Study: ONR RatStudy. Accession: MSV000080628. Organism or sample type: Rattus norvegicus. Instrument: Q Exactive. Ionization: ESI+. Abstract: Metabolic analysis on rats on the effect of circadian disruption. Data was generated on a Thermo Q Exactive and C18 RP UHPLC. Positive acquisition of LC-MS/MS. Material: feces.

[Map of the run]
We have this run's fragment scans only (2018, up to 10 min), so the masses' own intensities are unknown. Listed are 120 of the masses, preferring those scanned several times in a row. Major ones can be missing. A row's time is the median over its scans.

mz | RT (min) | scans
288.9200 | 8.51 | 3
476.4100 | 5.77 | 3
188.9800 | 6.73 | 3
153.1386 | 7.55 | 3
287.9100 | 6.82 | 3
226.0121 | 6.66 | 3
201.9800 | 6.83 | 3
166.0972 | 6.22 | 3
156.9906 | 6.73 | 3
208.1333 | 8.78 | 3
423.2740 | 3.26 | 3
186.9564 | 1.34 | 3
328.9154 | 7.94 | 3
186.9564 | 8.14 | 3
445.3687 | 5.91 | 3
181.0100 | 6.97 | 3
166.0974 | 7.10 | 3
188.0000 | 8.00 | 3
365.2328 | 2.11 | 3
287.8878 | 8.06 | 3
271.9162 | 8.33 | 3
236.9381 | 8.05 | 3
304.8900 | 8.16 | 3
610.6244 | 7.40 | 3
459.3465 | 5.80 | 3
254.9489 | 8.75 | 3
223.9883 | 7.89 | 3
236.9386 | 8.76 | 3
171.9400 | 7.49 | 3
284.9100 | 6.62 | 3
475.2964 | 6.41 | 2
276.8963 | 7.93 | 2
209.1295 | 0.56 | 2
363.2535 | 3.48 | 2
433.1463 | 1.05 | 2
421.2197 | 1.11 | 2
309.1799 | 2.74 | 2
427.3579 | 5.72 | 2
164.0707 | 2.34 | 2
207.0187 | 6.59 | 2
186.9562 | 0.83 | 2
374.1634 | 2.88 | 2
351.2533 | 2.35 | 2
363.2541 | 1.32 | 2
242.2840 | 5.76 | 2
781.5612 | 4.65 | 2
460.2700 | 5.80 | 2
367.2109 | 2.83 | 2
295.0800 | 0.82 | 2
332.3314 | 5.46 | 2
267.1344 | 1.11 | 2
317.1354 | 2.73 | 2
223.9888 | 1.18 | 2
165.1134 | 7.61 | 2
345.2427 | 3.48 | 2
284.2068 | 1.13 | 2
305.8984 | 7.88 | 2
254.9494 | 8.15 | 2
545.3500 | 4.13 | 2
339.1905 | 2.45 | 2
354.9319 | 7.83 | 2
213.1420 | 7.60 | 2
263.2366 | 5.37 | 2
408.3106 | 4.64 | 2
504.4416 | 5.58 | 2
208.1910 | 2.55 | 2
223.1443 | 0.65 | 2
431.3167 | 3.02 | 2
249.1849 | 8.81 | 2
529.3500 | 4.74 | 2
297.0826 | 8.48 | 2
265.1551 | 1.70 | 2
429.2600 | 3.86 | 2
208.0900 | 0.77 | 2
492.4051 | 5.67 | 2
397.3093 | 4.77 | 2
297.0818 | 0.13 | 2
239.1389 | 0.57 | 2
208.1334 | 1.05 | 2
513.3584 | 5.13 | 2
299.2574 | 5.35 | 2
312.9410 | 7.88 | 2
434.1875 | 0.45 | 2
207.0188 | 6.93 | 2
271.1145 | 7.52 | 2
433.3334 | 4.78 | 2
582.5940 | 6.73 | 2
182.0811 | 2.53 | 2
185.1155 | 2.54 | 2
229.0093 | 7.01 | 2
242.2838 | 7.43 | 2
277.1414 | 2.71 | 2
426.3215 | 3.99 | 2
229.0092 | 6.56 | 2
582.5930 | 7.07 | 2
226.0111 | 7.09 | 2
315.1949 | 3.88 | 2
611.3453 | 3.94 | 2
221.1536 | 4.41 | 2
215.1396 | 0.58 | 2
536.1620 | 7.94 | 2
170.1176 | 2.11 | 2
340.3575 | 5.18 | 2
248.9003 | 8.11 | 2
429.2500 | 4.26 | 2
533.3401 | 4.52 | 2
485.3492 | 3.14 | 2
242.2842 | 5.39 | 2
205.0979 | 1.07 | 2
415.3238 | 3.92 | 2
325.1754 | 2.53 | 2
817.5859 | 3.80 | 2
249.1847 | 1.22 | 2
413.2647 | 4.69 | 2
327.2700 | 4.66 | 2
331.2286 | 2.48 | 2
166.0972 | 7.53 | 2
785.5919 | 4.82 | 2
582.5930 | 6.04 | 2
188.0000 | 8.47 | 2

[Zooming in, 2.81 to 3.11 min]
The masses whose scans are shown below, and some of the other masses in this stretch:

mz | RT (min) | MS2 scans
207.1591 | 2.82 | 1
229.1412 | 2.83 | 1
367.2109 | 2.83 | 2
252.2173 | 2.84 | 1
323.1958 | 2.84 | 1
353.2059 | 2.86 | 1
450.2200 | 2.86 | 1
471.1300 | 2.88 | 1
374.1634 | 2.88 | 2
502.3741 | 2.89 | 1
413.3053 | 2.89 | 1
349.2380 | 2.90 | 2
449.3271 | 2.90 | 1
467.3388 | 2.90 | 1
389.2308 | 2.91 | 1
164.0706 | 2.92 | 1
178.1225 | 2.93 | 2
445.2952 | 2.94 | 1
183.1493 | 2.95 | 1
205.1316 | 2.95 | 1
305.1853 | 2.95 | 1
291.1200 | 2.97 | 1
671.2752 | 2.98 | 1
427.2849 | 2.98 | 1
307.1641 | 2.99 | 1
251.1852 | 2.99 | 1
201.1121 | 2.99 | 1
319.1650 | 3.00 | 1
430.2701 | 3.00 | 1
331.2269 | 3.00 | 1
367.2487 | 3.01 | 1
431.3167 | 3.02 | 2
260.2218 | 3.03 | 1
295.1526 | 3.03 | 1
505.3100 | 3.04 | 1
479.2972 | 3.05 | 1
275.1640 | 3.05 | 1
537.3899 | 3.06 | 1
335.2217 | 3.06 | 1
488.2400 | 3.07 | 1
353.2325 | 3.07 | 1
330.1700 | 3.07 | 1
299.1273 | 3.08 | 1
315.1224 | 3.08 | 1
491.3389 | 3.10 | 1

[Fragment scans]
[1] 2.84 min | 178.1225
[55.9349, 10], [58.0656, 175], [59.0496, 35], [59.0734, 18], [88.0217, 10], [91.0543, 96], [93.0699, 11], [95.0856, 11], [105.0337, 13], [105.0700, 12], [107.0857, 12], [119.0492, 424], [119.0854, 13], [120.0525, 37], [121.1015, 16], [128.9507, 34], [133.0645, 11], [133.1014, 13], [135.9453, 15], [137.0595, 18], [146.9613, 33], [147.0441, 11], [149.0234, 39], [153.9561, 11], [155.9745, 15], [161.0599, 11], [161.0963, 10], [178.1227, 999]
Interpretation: [M]+ of C11H16NO; best candidate, uncertain: trimethyl(phenacyl)azanium, C[N+](C)(C)CC(=O)c1ccccc1.
Ranked candidates for C11H16NO [M]+:
- trimethyl(phenacyl)azanium, C[N+](C)(C)CC(=O)c1ccccc1: 62%
- something else: 38%
Peak assignments:
- 178.1227: precursor
- 119.0492: C8H7O+ loss of C3H9N
- 91.0543: C7H7+ loss of C4H9NO
- 59.0496: C3H7O+ loss of C8H9N
- 58.0656: C3H8N+ loss of C8H8O

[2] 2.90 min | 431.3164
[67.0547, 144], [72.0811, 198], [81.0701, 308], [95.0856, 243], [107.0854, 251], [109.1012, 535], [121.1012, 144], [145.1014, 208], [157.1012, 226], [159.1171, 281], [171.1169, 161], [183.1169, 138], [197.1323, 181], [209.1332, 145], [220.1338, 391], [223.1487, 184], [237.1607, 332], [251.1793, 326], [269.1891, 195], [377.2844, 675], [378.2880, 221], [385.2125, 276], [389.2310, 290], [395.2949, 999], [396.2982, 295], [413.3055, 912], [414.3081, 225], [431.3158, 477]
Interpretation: Composition C27H43O4+; not identified further. Likely class: Steroids and steroid derivatives.
Peak assignments:
- 431.3158: precursor
- 413.3055: C27H41O3+ loss of H2O
- 395.2949: C27H39O2+ loss of 2 H2O
- 377.2844: C27H37O+ loss of 3 H2O
- 269.1891: C19H25O+ loss of C8H18O3
- 223.1487: C17H19+
- 209.1332: C16H17+
- 197.1323: C15H17+
- 183.1169: C14H15+
- 171.1169: C13H15+
- 159.1171: C12H15+
- 157.1012: C12H13+
- 145.1014: C11H13+
- 121.1012: C9H13+
- 109.1012: C8H13+
- 107.0854: C8H11+
- 95.0856: C7H11+
- 81.0701: C6H9+
- 67.0547: C5H7+

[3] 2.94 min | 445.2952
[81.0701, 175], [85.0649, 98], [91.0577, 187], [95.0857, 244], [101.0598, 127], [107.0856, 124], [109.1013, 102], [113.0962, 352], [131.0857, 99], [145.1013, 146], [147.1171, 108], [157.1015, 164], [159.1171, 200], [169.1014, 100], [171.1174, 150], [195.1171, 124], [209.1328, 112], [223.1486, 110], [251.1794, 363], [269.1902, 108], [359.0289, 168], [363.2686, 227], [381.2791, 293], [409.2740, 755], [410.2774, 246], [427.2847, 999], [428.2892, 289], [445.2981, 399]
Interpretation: Composition C27H41O5+; not identified further.
Peak assignments:
- 445.2981: precursor
- 427.2847: C27H39O4+ loss of H2O
- 409.2740: C27H37O3+ loss of 2 H2O
- 381.2791: C26H37O2+ loss of CH2O2 + H2O
- 363.2686: C26H35O+
- 269.1902: C19H25O+ loss of C8H16O4
- 251.1794: C19H23+ loss of C8H18O5
- 223.1486: C17H19+
- 209.1328: C16H17+
- 195.1171: C15H15+
- 171.1174: C13H15+
- 169.1014: C13H13+
- 159.1171: C12H15+
- 157.1015: C12H13+
- 147.1171: C11H15+
- 145.1013: C11H13+
- 131.0857: C10H11+
- 113.0962: C7H13O+
- 109.1013: C8H13+
- 107.0856: C8H11+
- 101.0598: C5H9O2+
- 95.0857: C7H11+
- 85.0649: C5H9O+
- 81.0701: C6H9+

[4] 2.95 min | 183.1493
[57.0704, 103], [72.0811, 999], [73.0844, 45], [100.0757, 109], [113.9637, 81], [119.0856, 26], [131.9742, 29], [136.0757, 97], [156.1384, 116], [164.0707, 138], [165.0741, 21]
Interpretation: Composition C10H19N2O+; not identified further.
Peak assignments:
- 156.1384: C9H18NO+ loss of HCN
- 100.0757: C5H10NO+ loss of C5H9N
- 72.0811: C4H10N+ loss of C6H9NO
- 57.0704: C4H9+ loss of C6H10N2O

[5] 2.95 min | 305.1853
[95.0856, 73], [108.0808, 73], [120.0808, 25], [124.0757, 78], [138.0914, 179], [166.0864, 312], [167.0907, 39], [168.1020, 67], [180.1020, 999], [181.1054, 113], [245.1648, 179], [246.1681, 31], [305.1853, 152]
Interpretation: Composition C17H25N2O3+; not identified further.
Peak assignments:
- 305.1853: precursor
- 245.1648: C15H21N2O+ loss of C2H4O2
- 180.1020: C10H14NO2+ loss of C7H11NO
- 168.1020: C9H14NO2+ loss of C8H11NO
- 166.0864: C9H12NO2+ loss of C8H13NO
- 138.0914: C8H12NO+ loss of C9H13NO2
- 124.0757: C7H10NO+ loss of C10H15NO2
- 108.0808: C7H10N+ loss of C10H15NO3
- 95.0856: C7H11+

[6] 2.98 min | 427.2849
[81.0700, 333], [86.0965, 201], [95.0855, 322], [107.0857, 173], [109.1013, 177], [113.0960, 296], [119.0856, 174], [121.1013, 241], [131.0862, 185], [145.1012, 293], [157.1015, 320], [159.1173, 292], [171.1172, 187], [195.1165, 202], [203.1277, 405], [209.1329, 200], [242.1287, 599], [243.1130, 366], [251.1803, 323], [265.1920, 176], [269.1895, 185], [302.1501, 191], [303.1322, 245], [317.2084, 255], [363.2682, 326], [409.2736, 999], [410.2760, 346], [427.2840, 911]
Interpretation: Formula only (level 4): ion C27H39O4+; adduct uncertain.
Peak assignments:
- 427.2840: precursor
- 409.2736: C27H37O3+ loss of H2O
- 363.2682: C26H35O+ loss of CH2O2 + H2O
- 302.1501: C18H22O4+•
- 269.1895: C19H25O+ loss of C8H14O3
- 251.1803: C19H23+ loss of C8H16O4
- 242.1287: C16H18O2+•
- 209.1329: C16H17+
- 203.1277: C10H19O4+
- 195.1165: C15H15+
- 171.1172: C13H15+
- 159.1173: C12H15+
- 157.1015: C12H13+
- 145.1012: C11H13+
- 131.0862: C10H11+
- 121.1013: C9H13+
- 119.0856: C9H11+
- 113.0960: C7H13O+
- 109.1013: C8H13+
- 107.0857: C8H11+
- 95.0855: C7H11+
- 81.0700: C6H9+

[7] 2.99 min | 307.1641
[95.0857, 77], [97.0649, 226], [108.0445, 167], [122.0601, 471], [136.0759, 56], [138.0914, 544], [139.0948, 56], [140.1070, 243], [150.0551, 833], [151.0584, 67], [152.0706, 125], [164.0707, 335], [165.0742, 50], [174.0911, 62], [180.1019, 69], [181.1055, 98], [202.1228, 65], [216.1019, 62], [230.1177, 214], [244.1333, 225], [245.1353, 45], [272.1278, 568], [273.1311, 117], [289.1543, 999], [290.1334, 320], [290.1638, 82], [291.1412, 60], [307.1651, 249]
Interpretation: Composition C16H23N2O4+; not identified further.
Peak assignments:
- 307.1651: precursor
- 289.1543: C16H21N2O3+ loss of H2O
- 272.1278: C16H18NO3+ loss of H2O + NH3
- 244.1333: C15H18NO2+ loss of CH5NO2
- 230.1177: C14H16NO2+ loss of C2H7NO2
- 216.1019: C13H14NO2+ loss of C3H9NO2
- 202.1228: C13H16NO+ loss of C3H7NO3
- 180.1019: C10H14NO2+ loss of C6H9NO2
- 174.0911: C11H12NO+ loss of C5H11NO3
- 164.0707: C9H10NO2+ loss of C7H13NO2
- 152.0706: C8H10NO2+ loss of C8H13NO2
- 150.0551: C8H8NO2+ loss of C8H15NO2
- 140.1070: C8H14NO+ loss of C8H9NO3
- 138.0914: C8H12NO+ loss of C8H11NO3
- 136.0759: C8H10NO+ loss of C8H13NO3
- 122.0601: C7H8NO+ loss of C9H15NO3
- 108.0445: C6H6NO+ loss of C10H17NO3
- 97.0649: C6H9O+
- 95.0857: C7H11+

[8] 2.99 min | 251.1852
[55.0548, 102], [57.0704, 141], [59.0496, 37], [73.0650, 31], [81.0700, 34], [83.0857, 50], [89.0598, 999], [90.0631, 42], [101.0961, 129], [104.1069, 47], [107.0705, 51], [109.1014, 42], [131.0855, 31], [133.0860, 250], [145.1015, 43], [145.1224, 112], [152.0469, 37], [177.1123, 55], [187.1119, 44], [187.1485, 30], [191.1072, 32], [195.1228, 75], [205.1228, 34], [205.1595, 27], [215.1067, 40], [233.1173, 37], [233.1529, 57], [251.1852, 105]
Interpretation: [M+H]+ of C12H26O5. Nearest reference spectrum Tetraethyleneglycol monobutyl ether, CCCCOCCOCCOCCOCCO; the fit is partial, so an isomer is as likely.
Peak assignments:
- 251.1852: precursor
- 195.1228: C8H19O5+ loss of C4H8
- 177.1123: C8H17O4+ loss of C4H10O
- 145.1224: C8H17O2+ loss of C4H10O3
- 133.0860: C6H13O3+ loss of C6H14O2
- 107.0705: C4H11O3+ loss of C8H16O2
- 101.0961: C6H13O+ loss of C6H14O4
- 89.0598: C4H9O2+ loss of C8H18O3
- 83.0857: C6H11+
- 73.0650: C4H9O+ loss of C8H18O4
- 59.0496: C3H7O+ loss of C9H20O4
- 57.0704: C4H9+ loss of C8H18O5
- 55.0548: C4H7+

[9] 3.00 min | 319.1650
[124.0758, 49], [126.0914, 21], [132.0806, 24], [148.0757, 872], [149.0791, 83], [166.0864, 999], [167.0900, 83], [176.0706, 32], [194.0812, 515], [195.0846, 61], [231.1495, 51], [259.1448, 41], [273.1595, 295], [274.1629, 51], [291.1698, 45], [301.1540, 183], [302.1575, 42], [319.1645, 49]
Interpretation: Likely formula C17H22N2O4 ([M+H]+, ion C17H23N2O4+).
Peak assignments:
- 319.1645: precursor
- 301.1540: C17H21N2O3+ loss of H2O
- 291.1698: C16H23N2O3+ loss of CO
- 273.1595: C16H21N2O2+ loss of CH2O2
- 259.1448: C15H19N2O2+ loss of C2H4O2
- 231.1495: C14H19N2O+ loss of C3H4O3
- 194.0812: C10H12NO3+ loss of C7H11NO
- 166.0864: C9H12NO2+ loss of C8H11NO2
- 148.0757: C9H10NO+ loss of C8H13NO3
- 124.0758: C7H10NO+ loss of C10H13NO3

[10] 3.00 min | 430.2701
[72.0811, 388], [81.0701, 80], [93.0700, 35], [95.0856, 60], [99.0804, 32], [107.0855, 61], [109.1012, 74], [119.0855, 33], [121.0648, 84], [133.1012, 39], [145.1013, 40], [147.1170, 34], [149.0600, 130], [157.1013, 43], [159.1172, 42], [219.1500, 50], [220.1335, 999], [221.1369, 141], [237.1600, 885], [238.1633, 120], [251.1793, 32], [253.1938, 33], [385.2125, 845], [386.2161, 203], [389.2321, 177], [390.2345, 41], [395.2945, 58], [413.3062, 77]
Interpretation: Candidate ion formulas, none certain: C24H36N3O4+, score 0.13. Precursor loses C2H7N to 385.2125. Fragments with one fitting formula: 109.1012 C8H13+, 107.0855 C8H11+, 95.0856 C7H11+, 81.0701 C6H9+, 72.0811 C4H10N+.

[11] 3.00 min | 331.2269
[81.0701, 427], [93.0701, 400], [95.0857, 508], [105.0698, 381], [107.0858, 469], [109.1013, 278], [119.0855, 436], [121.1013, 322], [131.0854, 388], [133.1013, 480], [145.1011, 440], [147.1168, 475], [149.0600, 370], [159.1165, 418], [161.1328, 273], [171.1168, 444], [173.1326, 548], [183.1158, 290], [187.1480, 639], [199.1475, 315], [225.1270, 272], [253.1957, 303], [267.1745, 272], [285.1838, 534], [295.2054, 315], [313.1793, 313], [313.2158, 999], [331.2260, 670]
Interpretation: Composition C21H31O3+; not identified further.
Peak assignments:
- 331.2260: precursor
- 313.2158: C21H29O2+ loss of H2O
- 295.2054: C21H27O+ loss of 2 H2O
- 285.1838: C19H25O2+ loss of C2H6O
- 267.1745: C19H23O+
- 253.1957: C19H25+ loss of C2H6O3
- 199.1475: C15H19+ loss of C6H12O3
- 187.1480: C14H19+ loss of C7H12O3
- 183.1158: C14H15+ loss of C7H16O3
- 173.1326: C13H17+ loss of C8H14O3
- 171.1168: C13H15+ loss of C8H16O3
- 161.1328: C12H17+ loss of C9H14O3
- 159.1165: C12H15+ loss of C9H16O3
- 149.0600: C9H9O2+ loss of C12H22O
- 147.1168: C11H15+ loss of C10H16O3
- 145.1011: C11H13+ loss of C10H18O3
- 133.1013: C10H13+ loss of C11H18O3
- 131.0854: C10H11+
- 121.1013: C9H13+
- 119.0855: C9H11+
- 109.1013: C8H13+
- 107.0858: C8H11+
- 105.0698: C8H9+
- 95.0857: C7H11+
- 93.0701: C7H9+
- 81.0701: C6H9+

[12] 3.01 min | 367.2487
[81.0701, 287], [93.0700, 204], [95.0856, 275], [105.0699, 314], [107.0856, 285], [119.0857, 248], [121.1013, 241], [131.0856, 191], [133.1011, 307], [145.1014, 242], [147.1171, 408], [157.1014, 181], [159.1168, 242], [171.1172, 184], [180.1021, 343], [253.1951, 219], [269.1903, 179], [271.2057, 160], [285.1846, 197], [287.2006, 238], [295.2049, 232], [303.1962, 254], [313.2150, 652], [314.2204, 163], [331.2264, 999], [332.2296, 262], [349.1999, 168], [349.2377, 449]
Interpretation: Likely formula C21H34O5 ([M+H]+, ion C21H35O5+). Likely class: Steroids and steroid derivatives.
Ranked candidates for C21H34O5 [M+H]+:
- Cortolone, CC12CCC(O)CC1CCC1C2C(=O)CC2(C)C1CCC2(O)C(O)CO: 36%
- CC12CC(=O)C3C(CCC4C(O)C(O)CCC43C)C1CCC2C(O)CO (in silico): 3%
- something else: 61%
Peak assignments:
- 349.2377: C21H33O4+ loss of H2O
- 331.2264: C21H31O3+ loss of 2 H2O
- 313.2150: C21H29O2+ loss of 3 H2O
- 303.1962: C19H27O3+
- 295.2049: C21H27O+
- 287.2006: C19H27O2+
- 285.1846: C19H25O2+
- 271.2057: C19H27O+
- 269.1903: C19H25O+
- 253.1951: C19H25+
- 171.1172: C13H15+
- 159.1168: C12H15+
- 157.1014: C12H13+
- 147.1171: C11H15+
- 145.1014: C11H13+
- 133.1011: C10H13+
- 131.0856: C10H11+
- 121.1013: C9H13+
- 119.0857: C9H11+
- 107.0856: C8H11+
- 105.0699: C8H9+
- 95.0856: C7H11+
- 93.0700: C7H9+
- 81.0701: C6H9+

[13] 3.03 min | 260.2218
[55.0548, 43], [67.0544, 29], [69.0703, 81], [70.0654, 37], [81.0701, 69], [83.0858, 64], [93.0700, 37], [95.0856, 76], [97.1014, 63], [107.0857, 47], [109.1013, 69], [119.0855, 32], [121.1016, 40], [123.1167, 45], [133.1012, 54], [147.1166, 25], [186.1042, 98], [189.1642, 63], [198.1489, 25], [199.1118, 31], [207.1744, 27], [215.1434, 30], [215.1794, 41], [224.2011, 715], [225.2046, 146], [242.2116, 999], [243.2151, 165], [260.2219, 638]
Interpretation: Likely formula C14H29NO3 ([M+H]+, ion C14H30NO3+). Likely class: Fatty Acyls.
Peak assignments:
- 260.2219: precursor
- 242.2116: C14H28NO2+ loss of H2O
- 224.2011: C14H26NO+ loss of 2 H2O
- 189.1642: C14H21+
- 133.1012: C10H13+
- 123.1167: C9H15+
- 121.1016: C9H13+
- 109.1013: C8H13+
- 107.0857: C8H11+
- 97.1014: C7H13+ loss of C7H17NO3
- 95.0856: C7H11+
- 83.0858: C6H11+ loss of C8H19NO3
- 81.0701: C6H9+
- 69.0703: C5H9+ loss of C9H21NO3
- 55.0548: C4H7+

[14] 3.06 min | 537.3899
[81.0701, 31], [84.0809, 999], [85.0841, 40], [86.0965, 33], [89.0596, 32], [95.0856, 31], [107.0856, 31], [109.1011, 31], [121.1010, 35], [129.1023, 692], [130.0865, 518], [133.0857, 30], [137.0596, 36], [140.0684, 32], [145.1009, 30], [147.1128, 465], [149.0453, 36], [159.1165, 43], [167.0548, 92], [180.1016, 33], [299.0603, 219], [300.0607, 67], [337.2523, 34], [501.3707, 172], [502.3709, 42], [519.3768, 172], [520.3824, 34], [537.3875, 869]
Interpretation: Likely formula C30H52N2O6 ([M+H]+, ion C30H53N2O6+). Likely class: Steroids and steroid derivatives.
Ranked candidates for C30H52N2O6 [M+H]+:
- Lys-bMCA, CC(CCC(=O)NC(CCCCN)C(=O)O)C1CCC2C3C(O)C(O)C4CC(O)CCC4(C)C3CCC12C (in silico): 7%
- Lys-CA, CC(CCC(=O)NC(CCCCN)C(=O)O)C1CCC2C3C(O)CC4CC(O)CCC4(C)C3CC(O)C12C: 5%
- something else: 88%
Peak assignments:
- 537.3875: precursor
- 519.3768: C30H51N2O5+ loss of H2O
- 501.3707: C30H49N2O4+ loss of 2 H2O
- 167.0548: C5H11O6+
- 159.1165: C12H15+
- 147.1128: C6H15N2O2+
- 130.0865: C6H12NO2+
- 129.1023: C6H13N2O+
- 84.0809: C5H10N+

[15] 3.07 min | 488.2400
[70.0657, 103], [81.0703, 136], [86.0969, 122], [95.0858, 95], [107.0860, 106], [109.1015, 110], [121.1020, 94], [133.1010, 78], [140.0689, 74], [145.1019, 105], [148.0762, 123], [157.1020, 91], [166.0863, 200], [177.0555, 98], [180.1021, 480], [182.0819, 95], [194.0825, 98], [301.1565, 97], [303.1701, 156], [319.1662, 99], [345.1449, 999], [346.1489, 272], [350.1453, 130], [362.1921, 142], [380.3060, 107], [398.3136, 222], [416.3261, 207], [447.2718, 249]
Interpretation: Best ion formula, uncertain: C25H34N3O7+. This scan alone may not settle the call.
Peak assignments:
- 362.1921: C15H28N3O7+ loss of C10H6
- 350.1453: C17H22N2O6+•
- 345.1449: C18H21N2O5+ loss of C7H13NO2
- 319.1662: C17H23N2O4+ loss of C8H11NO3
- 303.1701: C17H23N2O3+ loss of C8H11NO4
- 194.0825: C10H12NO3+
- 182.0819: C9H12NO3+
- 180.1021: C10H14NO2+
- 177.0555: C10H9O3+
- 166.0863: C9H12NO2+
- 157.1020: C12H13+
- 148.0762: C9H10NO+
- 145.1019: C11H13+
- 133.1010: C10H13+
- 121.1020: C9H13+
- 109.1015: C8H13+
- 107.0860: C8H11+
- 95.0858: C7H11+
- 86.0969: C5H12N+
- 81.0703: C6H9+
- 70.0657: C4H8N+

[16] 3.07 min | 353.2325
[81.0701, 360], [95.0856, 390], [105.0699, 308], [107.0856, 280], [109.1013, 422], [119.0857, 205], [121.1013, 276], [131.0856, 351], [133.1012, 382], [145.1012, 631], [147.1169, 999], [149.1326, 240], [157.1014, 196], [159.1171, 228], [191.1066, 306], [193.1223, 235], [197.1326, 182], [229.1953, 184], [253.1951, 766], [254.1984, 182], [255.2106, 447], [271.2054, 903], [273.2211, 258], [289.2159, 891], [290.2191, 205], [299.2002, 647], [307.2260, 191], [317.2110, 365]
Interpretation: Composition C20H33O5+; not identified further.
Peak assignments:
- 317.2110: C20H29O3+ loss of 2 H2O
- 307.2260: C19H31O3+ loss of CH2O2
- 299.2002: C20H27O2+ loss of 3 H2O
- 289.2159: C19H29O2+ loss of CH2O2 + H2O
- 273.2211: C19H29O+ loss of CH4O4
- 271.2054: C19H27O+
- 255.2106: C19H27+
- 253.1951: C19H25+
- 229.1953: C17H25+ loss of C3H8O5
- 193.1223: C12H17O2+ loss of C8H16O3
- 191.1066: C12H15O2+ loss of C8H18O3
- 159.1171: C12H15+ loss of C8H18O5
- 157.1014: C12H13+
- 149.1326: C11H17+
- 147.1169: C11H15+
- 145.1012: C11H13+
- 133.1012: C10H13+
- 131.0856: C10H11+
- 121.1013: C9H13+
- 119.0857: C9H11+
- 109.1013: C8H13+
- 107.0856: C8H11+
- 105.0699: C8H9+
- 95.0856: C7H11+
- 81.0701: C6H9+

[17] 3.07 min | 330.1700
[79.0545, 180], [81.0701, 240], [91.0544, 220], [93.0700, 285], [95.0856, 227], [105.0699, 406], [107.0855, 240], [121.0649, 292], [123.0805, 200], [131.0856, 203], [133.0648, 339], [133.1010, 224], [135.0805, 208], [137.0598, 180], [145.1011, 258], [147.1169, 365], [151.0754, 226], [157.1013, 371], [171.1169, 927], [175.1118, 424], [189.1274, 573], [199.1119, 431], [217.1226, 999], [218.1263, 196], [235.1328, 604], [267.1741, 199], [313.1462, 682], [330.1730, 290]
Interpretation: Composition C19H24NO4+; not identified further.
Peak assignments:
- 330.1730: precursor
- 235.1328: C14H19O3+ loss of C5H5NO
- 217.1226: C14H17O2+ loss of C5H7NO2
- 199.1119: C14H15O+ loss of C5H9NO3
- 189.1274: C13H17O+ loss of C6H7NO3
- 175.1118: C12H15O+ loss of C7H9NO3
- 171.1169: C13H15+ loss of C6H9NO4
- 157.1013: C12H13+ loss of C7H11NO4
- 151.0754: C9H11O2+ loss of C10H13NO2
- 147.1169: C11H15+ loss of C8H9NO4
- 145.1011: C11H13+ loss of C8H11NO4
- 137.0598: C8H9O2+ loss of C11H15NO2
- 135.0805: C9H11O+ loss of C10H13NO3
- 133.1010: C10H13+ loss of C9H11NO4
- 133.0648: C9H9O+ loss of C10H15NO3
- 131.0856: C10H11+ loss of C9H13NO4
- 123.0805: C8H11O+
- 121.0649: C8H9O+
- 107.0855: C8H11+
- 105.0699: C8H9+
- 95.0856: C7H11+
- 93.0700: C7H9+
- 91.0544: C7H7+
- 81.0701: C6H9+
- 79.0545: C6H7+

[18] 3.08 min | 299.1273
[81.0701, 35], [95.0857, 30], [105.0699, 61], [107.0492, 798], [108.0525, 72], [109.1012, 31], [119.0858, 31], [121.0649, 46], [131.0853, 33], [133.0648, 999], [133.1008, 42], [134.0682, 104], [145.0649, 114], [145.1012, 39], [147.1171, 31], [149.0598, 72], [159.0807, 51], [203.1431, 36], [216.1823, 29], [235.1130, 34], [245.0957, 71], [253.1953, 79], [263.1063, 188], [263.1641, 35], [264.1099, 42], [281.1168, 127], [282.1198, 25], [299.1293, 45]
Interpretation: Level 3: C18H18O4 | [M+H]+ | Enterolactone or isomer | O=C1OCC(Cc2cccc(O)c2)C1Cc1cccc(O)c1.
Peak assignments:
- 299.1293: precursor
- 281.1168: C18H17O3+ loss of H2O
- 263.1063: C18H15O2+ loss of 2 H2O
- 245.0957: C18H13O+ loss of 3 H2O
- 235.1130: C17H15O+ loss of CH2O2 + H2O
- 159.0807: C11H11O+ loss of C7H8O3
- 149.0598: C9H9O2+ loss of C9H10O2
- 145.0649: C10H9O+ loss of C8H10O3
- 133.0648: C9H9O+ loss of C9H10O3
- 121.0649: C8H9O+ loss of C10H10O3
- 107.0492: C7H7O+ loss of C11H12O3
- 105.0699: C8H9+ loss of C10H10O4

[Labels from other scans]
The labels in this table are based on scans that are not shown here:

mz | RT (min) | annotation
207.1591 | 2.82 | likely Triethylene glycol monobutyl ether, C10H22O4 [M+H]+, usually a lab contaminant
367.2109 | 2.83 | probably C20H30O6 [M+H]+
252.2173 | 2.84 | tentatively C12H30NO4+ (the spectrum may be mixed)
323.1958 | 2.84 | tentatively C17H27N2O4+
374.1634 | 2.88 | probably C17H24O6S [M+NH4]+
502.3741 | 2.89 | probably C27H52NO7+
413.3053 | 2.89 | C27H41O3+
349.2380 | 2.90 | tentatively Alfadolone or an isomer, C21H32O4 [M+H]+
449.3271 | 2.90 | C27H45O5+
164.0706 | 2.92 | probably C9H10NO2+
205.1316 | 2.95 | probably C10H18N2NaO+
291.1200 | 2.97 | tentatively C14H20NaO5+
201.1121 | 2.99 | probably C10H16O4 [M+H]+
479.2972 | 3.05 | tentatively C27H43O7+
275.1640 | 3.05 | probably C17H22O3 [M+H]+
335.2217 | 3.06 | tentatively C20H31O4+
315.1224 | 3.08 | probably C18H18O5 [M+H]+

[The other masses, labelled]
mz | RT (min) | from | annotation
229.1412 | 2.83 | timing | probably [M+Na]+ of the molecule that gives 207.1591 (likely Triethylene glycol monobutyl ether), usually a lab contaminant
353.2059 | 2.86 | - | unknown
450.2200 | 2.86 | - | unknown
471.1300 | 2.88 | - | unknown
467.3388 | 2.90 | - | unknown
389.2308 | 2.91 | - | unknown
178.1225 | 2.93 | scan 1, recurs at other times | tentatively trimethyl(phenacyl)azanium, C11H16NO [M]+ (perhaps background, or a peak's tail)
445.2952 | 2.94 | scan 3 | C27H41O5+
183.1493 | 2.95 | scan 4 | C10H19N2O+
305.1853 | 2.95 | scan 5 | C17H25N2O3+
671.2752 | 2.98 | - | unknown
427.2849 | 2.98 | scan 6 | C27H39O4+
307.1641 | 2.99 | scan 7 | C16H23N2O4+
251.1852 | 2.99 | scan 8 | tentatively Tetraethyleneglycol monobutyl ether or an isomer, C12H26O5 [M+H]+, usually a lab contaminant
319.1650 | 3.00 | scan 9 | probably C17H22N2O4 [M+H]+
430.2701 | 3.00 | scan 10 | unknown
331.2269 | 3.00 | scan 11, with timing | probably [M+H-2H2O]+ of the molecule that gives 367.2487 (C21H34O5)
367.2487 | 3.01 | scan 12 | probably C21H34O5 [M+H]+
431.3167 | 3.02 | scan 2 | C27H43O4+
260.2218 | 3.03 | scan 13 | probably C14H29NO3 [M+H]+
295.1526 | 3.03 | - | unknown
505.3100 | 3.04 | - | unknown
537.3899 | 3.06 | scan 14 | probably C30H52N2O6 [M+H]+
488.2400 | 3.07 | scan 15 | tentatively C25H34N3O7+
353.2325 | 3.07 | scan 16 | C20H33O5+
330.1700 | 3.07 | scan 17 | C19H24NO4+
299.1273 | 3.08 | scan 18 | tentatively Enterolactone or an isomer, C18H18O4 [M+H]+
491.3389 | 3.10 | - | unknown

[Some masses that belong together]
- At 2.82 min, 2 masses probably come from one molecule, likely Triethylene glycol monobutyl ether (C10H22O4), usually a lab contaminant: 207.1591 [M+H]+ and 229.1412 [M+Na]+.
- At 3.01 min, 2 masses probably come from one molecule, C21H34O5: 367.2487 [M+H]+ and 331.2269 [M+H-2H2O]+.